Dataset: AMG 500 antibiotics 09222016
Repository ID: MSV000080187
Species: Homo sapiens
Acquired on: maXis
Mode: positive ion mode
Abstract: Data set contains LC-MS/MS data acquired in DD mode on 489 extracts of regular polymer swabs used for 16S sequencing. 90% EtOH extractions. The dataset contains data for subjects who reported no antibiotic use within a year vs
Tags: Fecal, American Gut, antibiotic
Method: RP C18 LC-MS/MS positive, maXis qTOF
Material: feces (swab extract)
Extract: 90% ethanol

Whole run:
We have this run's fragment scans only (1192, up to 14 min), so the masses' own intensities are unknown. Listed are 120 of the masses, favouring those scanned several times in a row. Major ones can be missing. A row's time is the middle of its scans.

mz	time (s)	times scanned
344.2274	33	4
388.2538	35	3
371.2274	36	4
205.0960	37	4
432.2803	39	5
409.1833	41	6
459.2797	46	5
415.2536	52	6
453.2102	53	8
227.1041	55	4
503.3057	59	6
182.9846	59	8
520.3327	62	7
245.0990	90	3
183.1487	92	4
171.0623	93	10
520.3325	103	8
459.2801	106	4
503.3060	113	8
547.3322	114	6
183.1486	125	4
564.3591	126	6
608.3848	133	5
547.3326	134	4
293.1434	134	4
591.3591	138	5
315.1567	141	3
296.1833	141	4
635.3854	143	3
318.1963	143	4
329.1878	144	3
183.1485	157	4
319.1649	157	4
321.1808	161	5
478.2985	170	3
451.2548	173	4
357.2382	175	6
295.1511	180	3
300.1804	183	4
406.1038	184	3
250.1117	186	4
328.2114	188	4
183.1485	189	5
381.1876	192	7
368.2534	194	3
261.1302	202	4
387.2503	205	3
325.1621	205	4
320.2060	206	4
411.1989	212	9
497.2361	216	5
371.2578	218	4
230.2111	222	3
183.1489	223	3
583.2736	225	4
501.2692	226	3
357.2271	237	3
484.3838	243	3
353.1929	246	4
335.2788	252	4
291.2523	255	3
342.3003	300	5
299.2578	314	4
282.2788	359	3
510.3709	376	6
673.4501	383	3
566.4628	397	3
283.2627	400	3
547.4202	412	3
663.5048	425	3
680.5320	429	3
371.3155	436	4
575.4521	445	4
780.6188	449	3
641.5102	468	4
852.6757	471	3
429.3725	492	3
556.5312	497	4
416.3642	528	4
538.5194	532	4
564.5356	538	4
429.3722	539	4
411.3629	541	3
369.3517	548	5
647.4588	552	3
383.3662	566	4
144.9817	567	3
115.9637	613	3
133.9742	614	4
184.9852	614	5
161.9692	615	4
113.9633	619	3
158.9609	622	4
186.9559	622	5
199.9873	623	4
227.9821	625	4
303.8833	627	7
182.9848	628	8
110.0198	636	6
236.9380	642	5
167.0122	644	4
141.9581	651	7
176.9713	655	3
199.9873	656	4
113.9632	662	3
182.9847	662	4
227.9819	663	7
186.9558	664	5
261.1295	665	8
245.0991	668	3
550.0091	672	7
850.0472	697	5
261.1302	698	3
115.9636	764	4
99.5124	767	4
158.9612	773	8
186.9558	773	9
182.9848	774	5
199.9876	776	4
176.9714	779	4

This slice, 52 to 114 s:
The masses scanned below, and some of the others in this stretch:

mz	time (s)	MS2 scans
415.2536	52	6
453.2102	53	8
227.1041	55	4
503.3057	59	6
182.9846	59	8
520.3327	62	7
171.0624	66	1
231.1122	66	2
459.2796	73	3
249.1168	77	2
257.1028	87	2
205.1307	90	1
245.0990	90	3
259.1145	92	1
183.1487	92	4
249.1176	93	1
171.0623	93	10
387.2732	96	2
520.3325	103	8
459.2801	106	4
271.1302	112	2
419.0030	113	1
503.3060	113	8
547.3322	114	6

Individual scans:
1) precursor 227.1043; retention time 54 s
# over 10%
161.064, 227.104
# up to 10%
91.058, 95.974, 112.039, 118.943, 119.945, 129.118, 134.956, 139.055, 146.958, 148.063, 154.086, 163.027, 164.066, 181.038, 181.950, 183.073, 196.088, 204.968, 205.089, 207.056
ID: Tentative composition C13H16NaO2+. This ion alone may not settle the call.

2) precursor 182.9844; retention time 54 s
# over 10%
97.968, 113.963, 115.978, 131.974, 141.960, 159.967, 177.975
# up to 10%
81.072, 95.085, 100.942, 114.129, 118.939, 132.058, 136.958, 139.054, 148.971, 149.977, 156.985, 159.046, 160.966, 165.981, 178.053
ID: Likely inorganic or metal-containing ion.

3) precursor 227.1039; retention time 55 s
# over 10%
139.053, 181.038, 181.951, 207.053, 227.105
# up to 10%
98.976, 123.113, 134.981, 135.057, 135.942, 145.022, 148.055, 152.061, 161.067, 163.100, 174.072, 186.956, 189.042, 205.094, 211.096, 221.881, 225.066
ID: Tentative composition C13H16NaO2+. This ion alone may not settle the call.

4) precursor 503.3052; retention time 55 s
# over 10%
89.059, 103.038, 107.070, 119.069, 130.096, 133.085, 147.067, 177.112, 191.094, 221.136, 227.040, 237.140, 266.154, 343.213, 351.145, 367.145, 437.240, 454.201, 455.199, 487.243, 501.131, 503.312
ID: [M+H]+ of C22H46O12, probably undecaethylene glycol, OCCOCCOCCOCCOCCOCCOCCOCCOCCOCCOCCO.

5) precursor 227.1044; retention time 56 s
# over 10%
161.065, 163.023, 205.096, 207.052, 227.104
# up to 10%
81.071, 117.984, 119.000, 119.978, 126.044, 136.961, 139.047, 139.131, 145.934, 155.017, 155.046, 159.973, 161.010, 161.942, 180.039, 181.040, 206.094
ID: Tentative composition C13H16NaO2+. This ion alone may not settle the call.

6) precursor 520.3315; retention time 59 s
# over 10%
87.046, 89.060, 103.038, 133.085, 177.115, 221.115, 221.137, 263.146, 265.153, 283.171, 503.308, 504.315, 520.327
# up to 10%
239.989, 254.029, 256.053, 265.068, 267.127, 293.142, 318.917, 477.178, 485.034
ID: Comes out with scan 4, and the two masses fit one molecule, C22H46O12, as [M+H]+ there and [M+NH4]+ here. The ion is then C22H50NO12+.

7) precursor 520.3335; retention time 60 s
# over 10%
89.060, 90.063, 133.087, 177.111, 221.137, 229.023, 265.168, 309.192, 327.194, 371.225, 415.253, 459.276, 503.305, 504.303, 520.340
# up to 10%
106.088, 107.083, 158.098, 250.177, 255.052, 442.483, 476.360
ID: Elutes with scan 4, and the two masses fit one molecule, C22H46O12, as [M+H]+ there and [M+NH4]+ here. So this ion is probably C22H50NO12+.

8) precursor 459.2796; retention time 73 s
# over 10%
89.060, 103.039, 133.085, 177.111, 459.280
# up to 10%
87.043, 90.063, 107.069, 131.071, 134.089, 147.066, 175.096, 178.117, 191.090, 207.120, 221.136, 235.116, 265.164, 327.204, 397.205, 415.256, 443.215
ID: [M+H]+ of C20H42O11. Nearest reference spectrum decaethylene glycol, OCCOCCOCCOCCOCCOCCOCCOCCOCCOCCO; the fit is partial, so an isomer is as likely. Compound class: Organic oxygen compounds / Organooxygen compounds.

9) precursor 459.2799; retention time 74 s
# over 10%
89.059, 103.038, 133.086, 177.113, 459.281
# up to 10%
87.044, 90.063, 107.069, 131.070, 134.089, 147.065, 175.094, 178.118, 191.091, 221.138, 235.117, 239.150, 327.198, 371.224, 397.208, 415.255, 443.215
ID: [M+H]+ of C20H42O11, probably decaethylene glycol, OCCOCCOCCOCCOCCOCCOCCOCCOCCOCCO. Likely class: Organooxygen compounds.
Ranked candidates for C20H42O11 [M+H]+:
decaethylene glycol, OCCOCCOCCOCCOCCOCCOCCOCCOCCOCCO, p=77%
something else, p=23%

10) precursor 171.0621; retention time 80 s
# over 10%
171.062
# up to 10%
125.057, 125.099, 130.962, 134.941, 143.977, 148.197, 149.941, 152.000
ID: Tentative composition C6H12NaO4+. This ion alone may not settle the call.

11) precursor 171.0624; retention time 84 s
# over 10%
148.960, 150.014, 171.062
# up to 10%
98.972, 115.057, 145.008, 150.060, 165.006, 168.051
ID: Tentative composition C6H12NaO4+. This ion alone may not settle the call.

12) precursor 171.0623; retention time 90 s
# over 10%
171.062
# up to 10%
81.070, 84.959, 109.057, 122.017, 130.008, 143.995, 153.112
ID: Tentative composition C6H12NaO4+. This ion alone may not settle the call.

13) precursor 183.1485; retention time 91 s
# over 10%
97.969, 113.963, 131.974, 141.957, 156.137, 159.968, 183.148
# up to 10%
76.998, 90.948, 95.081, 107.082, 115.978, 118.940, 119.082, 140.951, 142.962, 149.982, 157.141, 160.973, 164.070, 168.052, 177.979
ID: Likely formula C10H18N2O ([M+H]+, ion C10H19N2O+). Some main peaks are unassigned, so the spectrum may be mixed.

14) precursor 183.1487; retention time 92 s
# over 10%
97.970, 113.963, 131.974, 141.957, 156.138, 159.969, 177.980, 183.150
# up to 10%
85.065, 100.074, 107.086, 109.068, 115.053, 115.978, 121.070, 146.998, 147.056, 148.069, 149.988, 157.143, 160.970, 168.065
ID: Likely formula C10H18N2O ([M+H]+, ion C10H19N2O+).

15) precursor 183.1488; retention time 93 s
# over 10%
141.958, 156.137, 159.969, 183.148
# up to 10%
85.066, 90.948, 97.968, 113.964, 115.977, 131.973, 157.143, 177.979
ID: Likely formula C10H18N2O ([M+H]+, ion C10H19N2O+).

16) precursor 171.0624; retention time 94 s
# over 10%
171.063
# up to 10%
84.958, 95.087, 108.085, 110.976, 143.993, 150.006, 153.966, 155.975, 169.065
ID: Tentative composition C6H12NaO4+. This ion alone may not settle the call.

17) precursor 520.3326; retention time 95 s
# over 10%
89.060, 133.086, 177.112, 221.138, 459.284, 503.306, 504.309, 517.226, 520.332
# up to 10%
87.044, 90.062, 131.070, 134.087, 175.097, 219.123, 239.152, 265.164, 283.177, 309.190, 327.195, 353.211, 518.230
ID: Formula C22H46O12, ion [M+NH4]+. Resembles undecaethylene glycol (C(COCCOCCO)OCCOCCOCCOCCOCCOCCOCCOCCO) but not peak for peak; possibly an isomer. Compound class: Organic oxygen compounds / Organooxygen compounds.

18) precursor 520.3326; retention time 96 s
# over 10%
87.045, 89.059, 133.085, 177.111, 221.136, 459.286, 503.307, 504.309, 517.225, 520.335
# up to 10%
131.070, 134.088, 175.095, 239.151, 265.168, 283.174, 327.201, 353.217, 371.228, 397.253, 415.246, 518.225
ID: [M+NH4]+ of C22H46O12, probably undecaethylene glycol, OCCOCCOCCOCCOCCOCCOCCOCCOCCOCCOCCO. Likely class: Organooxygen compounds.
Ranked candidates for C22H46O12 [M+NH4]+:
undecaethylene glycol, OCCOCCOCCOCCOCCOCCOCCOCCOCCOCCOCCO, p=83%
something else, p=17%

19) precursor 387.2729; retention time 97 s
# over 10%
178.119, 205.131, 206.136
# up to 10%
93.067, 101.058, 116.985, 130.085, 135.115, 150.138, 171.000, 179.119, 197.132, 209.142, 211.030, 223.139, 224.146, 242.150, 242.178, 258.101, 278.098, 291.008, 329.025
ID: Appears at about the same time as scan 13, and the two masses fit one molecule, C10H18N2O, as [M+H]+ there and [2M+Na]+ here. So this ion is probably C20H36N4NaO2+.

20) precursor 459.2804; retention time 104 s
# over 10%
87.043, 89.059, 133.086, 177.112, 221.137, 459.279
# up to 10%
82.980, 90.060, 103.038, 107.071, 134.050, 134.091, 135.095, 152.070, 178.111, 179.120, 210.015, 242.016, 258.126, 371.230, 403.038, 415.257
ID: Formula C20H42O11, ion [M+H]+. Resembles decaethylene glycol (OCCOCCOCCOCCOCCOCCOCCOCCOCCOCCO) but not peak for peak; possibly an isomer. Compound class: Organic oxygen compounds > Organooxygen compounds.

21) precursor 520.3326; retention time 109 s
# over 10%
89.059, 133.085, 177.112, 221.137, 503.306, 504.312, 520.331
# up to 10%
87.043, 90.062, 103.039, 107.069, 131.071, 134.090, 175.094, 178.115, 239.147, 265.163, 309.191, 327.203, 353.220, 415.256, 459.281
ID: [M+NH4]+ of C22H46O12. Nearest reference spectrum undecaethylene glycol, OCCOCCOCCOCCOCCOCCOCCOCCOCCOCCOCCO; the fit is partial, so an isomer is as likely. Class: Organic oxygen compounds > Organooxygen compounds.

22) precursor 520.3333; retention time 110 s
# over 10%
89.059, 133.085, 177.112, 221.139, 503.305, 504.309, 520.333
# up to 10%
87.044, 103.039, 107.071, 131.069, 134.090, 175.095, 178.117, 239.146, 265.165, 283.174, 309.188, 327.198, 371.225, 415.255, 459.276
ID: Tentative: undecaethylene glycol (C22H46O12, [M+NH4]+), C(COCCOCCOCCOCCO)OCCOCCOCCOCCOCCOCCO, or a close isomer. Belongs to Organic oxygen compounds / Organooxygen compounds.

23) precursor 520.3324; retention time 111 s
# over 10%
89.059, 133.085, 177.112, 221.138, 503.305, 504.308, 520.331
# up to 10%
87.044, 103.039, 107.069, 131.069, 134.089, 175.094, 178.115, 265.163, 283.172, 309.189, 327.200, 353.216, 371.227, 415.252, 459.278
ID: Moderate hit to undecaethylene glycol, OCCOCCOCCOCCOCCOCCOCCOCCOCCOCCOCCO; C22H46O12 as [M+NH4]+. The formula is firmer than the structure. (Organic oxygen compounds / Organooxygen compounds)

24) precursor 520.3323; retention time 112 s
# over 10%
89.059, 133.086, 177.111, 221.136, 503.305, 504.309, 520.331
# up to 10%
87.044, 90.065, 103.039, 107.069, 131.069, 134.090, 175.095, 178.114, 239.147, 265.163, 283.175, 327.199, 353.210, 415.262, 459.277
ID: [M+NH4]+ of C22H46O12. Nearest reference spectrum undecaethylene glycol, OCCOCCOCCOCCOCCOCCOCCOCCOCCOCCOCCO; the fit is partial, so an isomer is as likely. (Organic oxygen compounds / Organooxygen compounds)

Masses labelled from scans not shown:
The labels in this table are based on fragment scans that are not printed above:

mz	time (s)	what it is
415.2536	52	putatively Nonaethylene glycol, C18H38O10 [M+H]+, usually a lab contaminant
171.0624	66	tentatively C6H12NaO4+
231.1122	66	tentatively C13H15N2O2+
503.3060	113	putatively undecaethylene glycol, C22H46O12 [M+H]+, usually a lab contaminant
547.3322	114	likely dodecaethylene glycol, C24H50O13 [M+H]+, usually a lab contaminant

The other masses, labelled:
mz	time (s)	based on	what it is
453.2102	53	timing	probably [M+K]+ of the molecule that gives 415.2536 (putatively Nonaethylene glycol), usually a lab contaminant
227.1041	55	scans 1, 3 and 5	tentatively C13H16NaO2+
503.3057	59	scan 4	likely undecaethylene glycol, C22H46O12 [M+H]+, usually a lab contaminant
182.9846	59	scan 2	probably an inorganic or metal-containing ion
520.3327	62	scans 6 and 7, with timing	probably [M+NH4]+ of the molecule that gives 503.3057 (likely undecaethylene glycol), usually a lab contaminant
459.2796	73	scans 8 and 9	likely decaethylene glycol, C20H42O11 [M+H]+, usually a lab contaminant
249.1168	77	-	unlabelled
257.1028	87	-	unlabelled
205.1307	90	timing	probably [M+Na]+ of the molecule that gives 183.1487 (C10H18N2O)
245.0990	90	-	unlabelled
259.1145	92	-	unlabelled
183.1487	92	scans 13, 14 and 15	probably C10H18N2O [M+H]+ (the spectrum may be mixed)
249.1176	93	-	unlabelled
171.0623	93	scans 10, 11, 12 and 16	tentatively C6H12NaO4+
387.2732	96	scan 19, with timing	probably [2M+Na]+ of the molecule that gives 183.1487 (C10H18N2O)
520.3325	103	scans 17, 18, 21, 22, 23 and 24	likely undecaethylene glycol, C22H46O12 [M+NH4]+, usually a lab contaminant
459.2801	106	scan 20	tentatively decaethylene glycol or an isomer, C20H42O11 [M+H]+, usually a lab contaminant
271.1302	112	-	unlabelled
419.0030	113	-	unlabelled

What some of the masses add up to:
- At 52 s, 2 masses probably come from one molecule, putatively Nonaethylene glycol (C18H38O10), usually a lab contaminant: 415.2536 [M+H]+ and 453.2102 [M+K]+.
- At 59 s, 2 masses probably come from one molecule, likely undecaethylene glycol (C22H46O12), usually a lab contaminant: 503.3057 [M+H]+ and 520.3327 [M+NH4]+.
- At 92 s, 3 masses probably come from one molecule, C10H18N2O: 183.1487 [M+H]+, 205.1307 [M+Na]+ and 387.2732 [2M+Na]+.